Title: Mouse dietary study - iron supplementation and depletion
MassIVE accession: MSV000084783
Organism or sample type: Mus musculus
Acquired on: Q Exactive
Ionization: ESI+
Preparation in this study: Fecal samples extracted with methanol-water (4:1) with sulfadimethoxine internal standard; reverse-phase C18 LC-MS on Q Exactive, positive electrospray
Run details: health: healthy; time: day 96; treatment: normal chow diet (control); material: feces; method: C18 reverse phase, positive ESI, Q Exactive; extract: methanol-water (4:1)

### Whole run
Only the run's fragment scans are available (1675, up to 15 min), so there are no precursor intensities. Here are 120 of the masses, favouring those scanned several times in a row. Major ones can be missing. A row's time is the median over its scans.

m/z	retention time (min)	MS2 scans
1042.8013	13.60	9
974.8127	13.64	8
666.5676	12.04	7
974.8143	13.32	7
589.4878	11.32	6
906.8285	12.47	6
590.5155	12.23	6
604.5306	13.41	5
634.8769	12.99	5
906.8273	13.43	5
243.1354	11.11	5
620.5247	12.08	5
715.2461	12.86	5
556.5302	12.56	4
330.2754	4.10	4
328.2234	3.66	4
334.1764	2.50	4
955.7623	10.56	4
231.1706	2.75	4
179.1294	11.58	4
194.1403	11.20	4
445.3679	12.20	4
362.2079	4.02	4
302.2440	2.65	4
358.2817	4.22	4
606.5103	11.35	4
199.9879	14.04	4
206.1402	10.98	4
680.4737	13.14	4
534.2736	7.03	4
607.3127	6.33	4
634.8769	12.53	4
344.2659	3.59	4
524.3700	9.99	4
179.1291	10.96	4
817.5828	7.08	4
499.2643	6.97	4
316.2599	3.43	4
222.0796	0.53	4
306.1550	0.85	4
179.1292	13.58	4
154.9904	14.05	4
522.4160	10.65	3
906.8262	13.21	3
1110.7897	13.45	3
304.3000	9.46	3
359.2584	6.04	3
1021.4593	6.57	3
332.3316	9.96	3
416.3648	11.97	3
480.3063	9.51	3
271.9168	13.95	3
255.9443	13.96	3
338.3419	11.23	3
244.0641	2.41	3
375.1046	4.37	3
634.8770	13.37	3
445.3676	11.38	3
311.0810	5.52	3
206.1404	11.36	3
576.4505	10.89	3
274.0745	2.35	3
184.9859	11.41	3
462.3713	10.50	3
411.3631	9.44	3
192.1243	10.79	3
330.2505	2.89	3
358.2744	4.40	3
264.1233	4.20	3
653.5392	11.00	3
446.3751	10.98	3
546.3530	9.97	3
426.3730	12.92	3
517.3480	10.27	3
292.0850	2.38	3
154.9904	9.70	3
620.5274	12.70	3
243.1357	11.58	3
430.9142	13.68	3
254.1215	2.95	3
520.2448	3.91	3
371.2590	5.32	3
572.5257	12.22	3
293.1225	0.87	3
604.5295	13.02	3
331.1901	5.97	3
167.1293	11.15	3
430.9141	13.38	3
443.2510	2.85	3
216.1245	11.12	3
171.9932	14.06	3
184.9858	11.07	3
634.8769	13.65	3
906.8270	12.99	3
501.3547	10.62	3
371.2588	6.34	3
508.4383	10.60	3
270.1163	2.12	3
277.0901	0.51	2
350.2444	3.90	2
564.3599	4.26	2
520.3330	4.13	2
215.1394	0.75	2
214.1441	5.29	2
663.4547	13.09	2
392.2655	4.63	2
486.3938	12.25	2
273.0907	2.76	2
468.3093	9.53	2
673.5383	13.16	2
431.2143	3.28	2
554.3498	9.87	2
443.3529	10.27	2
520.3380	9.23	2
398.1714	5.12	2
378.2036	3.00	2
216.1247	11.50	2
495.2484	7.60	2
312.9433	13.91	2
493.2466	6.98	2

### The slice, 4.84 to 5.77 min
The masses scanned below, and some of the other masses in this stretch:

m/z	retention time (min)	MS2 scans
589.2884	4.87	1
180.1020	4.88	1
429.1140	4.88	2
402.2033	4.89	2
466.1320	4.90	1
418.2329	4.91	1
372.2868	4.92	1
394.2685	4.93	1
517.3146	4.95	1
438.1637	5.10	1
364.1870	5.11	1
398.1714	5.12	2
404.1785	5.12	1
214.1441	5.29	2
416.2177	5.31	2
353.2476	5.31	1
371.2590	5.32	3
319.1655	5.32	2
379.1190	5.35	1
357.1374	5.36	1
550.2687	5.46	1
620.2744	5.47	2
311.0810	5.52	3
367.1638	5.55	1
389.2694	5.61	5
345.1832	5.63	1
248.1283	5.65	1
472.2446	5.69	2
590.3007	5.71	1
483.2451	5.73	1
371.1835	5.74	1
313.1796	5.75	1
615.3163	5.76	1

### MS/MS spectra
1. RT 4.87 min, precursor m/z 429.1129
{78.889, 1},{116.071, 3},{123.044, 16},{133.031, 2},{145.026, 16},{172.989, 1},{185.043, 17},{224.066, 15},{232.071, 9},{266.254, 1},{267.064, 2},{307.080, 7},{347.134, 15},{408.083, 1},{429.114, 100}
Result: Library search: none. Tentative formulas, best first: C16H26N2NaO6S2+, score 0.27. By mass alone: 123.044 C7H7O2+, 116.071 C5H10NO2+.

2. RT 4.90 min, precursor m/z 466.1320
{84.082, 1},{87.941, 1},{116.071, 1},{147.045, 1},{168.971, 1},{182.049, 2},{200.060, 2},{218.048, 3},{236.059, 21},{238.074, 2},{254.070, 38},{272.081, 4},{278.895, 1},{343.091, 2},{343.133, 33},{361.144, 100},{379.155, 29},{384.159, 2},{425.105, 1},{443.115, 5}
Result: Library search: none. Tentative formulas, best first: C25H24NO6S+, score 0.42; C17H28N3O8S2+, score 0.19.

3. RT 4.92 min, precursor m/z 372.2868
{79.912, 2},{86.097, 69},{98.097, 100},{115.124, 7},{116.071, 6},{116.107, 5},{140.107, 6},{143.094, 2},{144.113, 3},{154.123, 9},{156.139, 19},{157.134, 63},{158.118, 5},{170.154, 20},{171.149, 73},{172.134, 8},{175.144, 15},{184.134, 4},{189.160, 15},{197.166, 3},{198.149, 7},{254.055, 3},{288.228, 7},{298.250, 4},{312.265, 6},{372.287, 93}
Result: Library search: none. Tentative formulas, best first: C19H38N3O4+, score 0.15. By mass alone: 172.134 C9H18NO2+, 157.134 C8H17N2O+, 156.139 C9H18NO+, 116.107 C6H14NO+, 116.071 C5H10NO2+, 115.124 C6H15N2+, 98.097 C6H12N+, 86.097 C5H12N+. Commonly read as 86.097 (leucine or isoleucine immonium), though other structures fit.

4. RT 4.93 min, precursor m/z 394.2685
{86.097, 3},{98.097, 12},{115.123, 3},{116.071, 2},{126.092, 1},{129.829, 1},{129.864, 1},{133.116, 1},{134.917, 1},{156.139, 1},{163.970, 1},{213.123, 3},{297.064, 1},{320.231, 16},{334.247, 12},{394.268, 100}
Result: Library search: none. No formula scored well. Neutral losses: C2H4O2 to 334.247. By mass alone: 156.139 C9H18NO+, 126.092 C7H12NO+, 116.071 C5H10NO2+, 115.123 C6H15N2+, 98.097 C6H12N+, 86.097 C5H12N+. Commonly read as 86.097 (leucine or isoleucine immonium), though other structures fit.

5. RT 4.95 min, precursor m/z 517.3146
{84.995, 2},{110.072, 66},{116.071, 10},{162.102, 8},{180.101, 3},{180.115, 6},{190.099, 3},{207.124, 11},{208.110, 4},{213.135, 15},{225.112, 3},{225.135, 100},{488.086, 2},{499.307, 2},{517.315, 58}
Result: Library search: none. No formula scored well. By mass alone: 116.071 C5H10NO2+, 110.072 C5H8N3+. Commonly read as 110.072 (histidine immonium), though other structures fit.

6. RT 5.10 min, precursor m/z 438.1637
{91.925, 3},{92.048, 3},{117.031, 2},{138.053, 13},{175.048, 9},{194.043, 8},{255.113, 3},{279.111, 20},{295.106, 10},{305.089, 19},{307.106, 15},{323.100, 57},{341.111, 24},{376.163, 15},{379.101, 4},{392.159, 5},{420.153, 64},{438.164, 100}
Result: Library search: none. Tentative formulas, best first: C21H25N3NaO6+, score 0.76. Top candidate: [M+Na]+ of C21H25N3O6. Assuming C21H25N3NaO6+: assigned ions: 420.153 C21H23N3NaO5+, 392.159 C20H23N3NaO4+, 376.163 C20H23N3NaO3+, 341.111 C16H18N2NaO5+, 323.100 C16H16N2NaO4+, 307.106 C16H16N2NaO3+, 295.106 C15H16N2NaO3+, 279.111 C15H16N2NaO2+, 255.113 C15H15N2O2+, 194.043 C7H9NNaO4+, 175.048 C7H8N2NaO2+, 138.053 C5H9NNaO2+, 92.048 C4H7NNa+. Neutral losses: H2O to 420.153.

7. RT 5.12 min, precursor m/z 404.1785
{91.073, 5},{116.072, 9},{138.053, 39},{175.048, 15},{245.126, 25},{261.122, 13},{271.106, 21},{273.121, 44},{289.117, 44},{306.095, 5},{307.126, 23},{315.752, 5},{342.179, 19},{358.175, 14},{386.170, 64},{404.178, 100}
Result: Ion formula probably C18H27N3NaO6+. (p = 0.80).
Assigned peaks:
116.072 C5H10NO2+
138.053 C5H9NNaO2+
175.048 C7H8N2NaO2+
245.126 C12H18N2NaO2+
261.122 C12H18N2NaO3+
271.106 C13H16N2NaO3+
273.121 C13H18N2NaO3+
289.117 C13H18N2NaO4+
306.095 C13H17NNaO6+ (C5H10N2 lost)
342.179 C17H25N3NaO3+ (CH2O3 lost)
358.175 C17H25N3NaO4+ (CH2O2 lost)
386.170 C18H25N3NaO5+ (H2O lost)
404.178 C18H27N3NaO6+ (precursor)

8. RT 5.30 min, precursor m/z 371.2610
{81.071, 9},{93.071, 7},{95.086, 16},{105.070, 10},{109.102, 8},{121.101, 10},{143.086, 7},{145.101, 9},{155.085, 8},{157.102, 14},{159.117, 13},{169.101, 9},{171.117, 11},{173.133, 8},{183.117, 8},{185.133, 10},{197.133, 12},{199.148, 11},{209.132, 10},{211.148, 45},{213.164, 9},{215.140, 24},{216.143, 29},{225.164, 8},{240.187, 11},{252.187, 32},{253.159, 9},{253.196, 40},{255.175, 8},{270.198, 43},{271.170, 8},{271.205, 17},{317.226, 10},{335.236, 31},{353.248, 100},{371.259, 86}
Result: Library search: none. No formula scored well. By mass alone: 171.117 C13H15+, 169.101 C13H13+, 159.117 C12H15+, 157.102 C12H13+, 145.101 C11H13+, 143.086 C11H11+, 121.101 C9H13+, 109.102 C8H13+, 105.070 C8H9+, 95.086 C7H11+, 93.071 C7H9+, 81.071 C6H9+.

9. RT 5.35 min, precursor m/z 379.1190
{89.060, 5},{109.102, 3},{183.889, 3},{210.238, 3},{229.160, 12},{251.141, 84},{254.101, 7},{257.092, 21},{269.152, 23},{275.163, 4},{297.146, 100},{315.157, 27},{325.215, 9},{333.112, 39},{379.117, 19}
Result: Ion C17H24NaO6S+, likely [M+Na]+ of C17H24O6S; structure open. Another ion of the same compound would help confirm this. (p = 0.76).
Assigned peaks:
89.060 C4H9O2+
229.160 C16H21O+
251.141 C16H20NaO+
269.152 C16H22NaO2+
297.146 C17H22NaO3+ (H2O3S lost)
315.157 C17H24NaO4+ (O2S lost)
379.117 C17H24NaO6S+ (precursor)

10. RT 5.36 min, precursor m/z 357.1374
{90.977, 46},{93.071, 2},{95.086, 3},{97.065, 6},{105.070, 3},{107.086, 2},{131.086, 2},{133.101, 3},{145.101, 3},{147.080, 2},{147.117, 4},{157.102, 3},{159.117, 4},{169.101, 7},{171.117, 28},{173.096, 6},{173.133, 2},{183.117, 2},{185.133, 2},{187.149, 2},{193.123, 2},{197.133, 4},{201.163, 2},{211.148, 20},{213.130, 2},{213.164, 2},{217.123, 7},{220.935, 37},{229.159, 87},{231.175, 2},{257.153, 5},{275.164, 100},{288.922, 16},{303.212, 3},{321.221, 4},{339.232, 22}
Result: Appears at about the same time as scan 9, and together they fit one molecule, C17H24O6S, as [M+Na]+ there and [M+H]+ here. From this scan alone: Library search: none. No formula scored well. By mass alone: 171.117 C13H15+, 169.101 C13H13+, 97.065 C6H9O+.

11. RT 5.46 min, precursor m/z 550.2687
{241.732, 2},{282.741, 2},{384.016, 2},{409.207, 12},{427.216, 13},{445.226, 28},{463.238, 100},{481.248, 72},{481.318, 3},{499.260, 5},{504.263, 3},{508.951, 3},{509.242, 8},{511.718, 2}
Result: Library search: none. Tentative formulas, best first: C25H44NO10S+, score 0.44.

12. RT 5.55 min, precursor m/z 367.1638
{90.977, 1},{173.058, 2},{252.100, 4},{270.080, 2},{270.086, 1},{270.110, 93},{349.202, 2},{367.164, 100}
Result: Ion C19H24N2NaO4+, likely [M+Na]+ of C19H24N2O4; structure open. (p = 0.81).
Assigned peaks:
252.100 C14H15NNaO2+
270.110 C14H17NNaO3+ (C5H7NO lost)
367.164 C19H24N2NaO4+ (precursor)
Ranked candidates for C19H24N2O4 [M+Na]+:
O=C(O)C1CCCN1C(=O)C1CCCN1C(=O)CCc1ccccc1 (in silico) 12%
not listed 88%

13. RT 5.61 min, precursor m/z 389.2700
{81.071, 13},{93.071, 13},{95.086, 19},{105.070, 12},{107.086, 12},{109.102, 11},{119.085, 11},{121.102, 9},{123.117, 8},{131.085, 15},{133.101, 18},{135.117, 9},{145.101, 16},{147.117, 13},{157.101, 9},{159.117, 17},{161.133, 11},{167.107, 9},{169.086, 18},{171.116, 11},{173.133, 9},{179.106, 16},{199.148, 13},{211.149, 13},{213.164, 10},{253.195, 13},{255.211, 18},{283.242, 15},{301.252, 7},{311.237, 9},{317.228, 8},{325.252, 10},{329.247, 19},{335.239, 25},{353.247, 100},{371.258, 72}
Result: Ion C24H37O4+, likely [M+H-2H2O]+ of C24H40O6; structure open. (p = 0.80). Class: Steroids and steroid derivatives.
Assigned peaks:
81.071 C6H9+
93.071 C7H9+
95.086 C7H11+
105.070 C8H9+
107.086 C8H11+
109.102 C8H13+
119.085 C9H11+
121.102 C9H13+
123.117 C9H15+
131.085 C10H11+
133.101 C10H13+
135.117 C10H15+
145.101 C11H13+
147.117 C11H15+
157.101 C12H13+
159.117 C12H15+
161.133 C12H17+
167.107 C10H15O2+
169.086 C9H13O3+
171.116 C13H15+
173.133 C13H17+
199.148 C15H19+
211.149 C16H19+
213.164 C16H21+
253.195 C19H25+
255.211 C19H27+
283.242 C21H31+
311.237 C22H31O+ (C2H6O3 lost)
317.228 C24H29+
335.239 C24H31O+ (3 H2O lost)
353.247 C24H33O2+ (2 H2O lost)
371.258 C24H35O3+ (H2O lost)
Ranked candidates:
3beta,7alpha,12alpha-Trihydroxychol-5-en-24-oic Acid, CC(CCC(=O)O)C1CCC2C3C(O)C=C4CC(O)CCC4(C)C3CC(O)C12C as [M+H-H2O]+ 11%
CC(CCC(=O)O)C1CCC2C3C(O)C(O)C4CC(O)CCC4(C)C3CC(O)C12C as [M+H-2H2O]+ 5%
CC(CCC(=O)O)C1CCC2C3C(=O)C(O)C4CC(O)CCC4(C)C3CCC12C as [M+H-H2O]+ 4%
not listed 80%

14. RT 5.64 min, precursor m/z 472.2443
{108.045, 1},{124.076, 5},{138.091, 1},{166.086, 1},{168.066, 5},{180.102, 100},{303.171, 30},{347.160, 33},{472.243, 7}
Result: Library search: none. Tentative formulas, best first: C25H34N3O6+, score 0.53. Top candidate: [M+H]+ of C25H33N3O6. Assuming C25H34N3O6+: fragments: 347.160 C18H23N2O5+, 303.171 C17H23N2O3+, 180.102 C10H14NO2+, 168.066 C8H10NO3+, 124.076 C7H10NO+.

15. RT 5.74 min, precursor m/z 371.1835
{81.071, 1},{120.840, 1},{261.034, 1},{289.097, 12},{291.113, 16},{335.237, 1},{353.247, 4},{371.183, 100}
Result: The ion is C20H28NaO5+. Another ion of the same compound would help confirm this.

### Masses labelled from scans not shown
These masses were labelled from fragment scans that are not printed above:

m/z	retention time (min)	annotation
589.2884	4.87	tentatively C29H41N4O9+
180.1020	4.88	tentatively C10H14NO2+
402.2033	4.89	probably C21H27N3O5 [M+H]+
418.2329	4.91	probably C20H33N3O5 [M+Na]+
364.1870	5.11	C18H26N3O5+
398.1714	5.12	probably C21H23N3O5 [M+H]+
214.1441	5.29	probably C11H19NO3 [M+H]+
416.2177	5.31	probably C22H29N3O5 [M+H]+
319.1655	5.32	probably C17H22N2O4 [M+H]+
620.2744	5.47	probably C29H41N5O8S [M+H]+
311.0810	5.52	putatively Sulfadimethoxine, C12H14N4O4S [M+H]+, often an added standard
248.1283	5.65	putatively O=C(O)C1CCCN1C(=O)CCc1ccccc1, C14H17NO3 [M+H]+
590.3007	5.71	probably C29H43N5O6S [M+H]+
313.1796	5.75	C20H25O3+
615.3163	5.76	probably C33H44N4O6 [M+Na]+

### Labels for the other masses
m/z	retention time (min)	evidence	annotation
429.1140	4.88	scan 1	unlabelled
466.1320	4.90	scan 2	unlabelled
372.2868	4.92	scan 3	unlabelled
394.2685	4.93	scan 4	unlabelled
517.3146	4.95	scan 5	unlabelled
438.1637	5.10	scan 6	unlabelled
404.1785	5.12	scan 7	tentatively C18H27N3NaO6+
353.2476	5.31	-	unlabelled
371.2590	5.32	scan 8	unlabelled
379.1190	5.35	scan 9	probably C17H24O6S [M+Na]+
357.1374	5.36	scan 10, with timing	probably [M+H]+ of the molecule that gives 379.1190 (C17H24O6S)
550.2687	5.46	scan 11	unlabelled
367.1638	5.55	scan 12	probably C19H24N2O4 [M+Na]+
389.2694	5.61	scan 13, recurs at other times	probably C24H40O6 [M+H-2H2O]+ (perhaps background, or a peak's tail)
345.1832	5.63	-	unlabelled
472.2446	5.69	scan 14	unlabelled
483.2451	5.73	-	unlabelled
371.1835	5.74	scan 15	probably C20H28NaO5+

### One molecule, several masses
- At 5.35 min, 2 masses probably come from one molecule, C17H24O6S: 379.1190 [M+Na]+ and 357.1374 [M+H]+.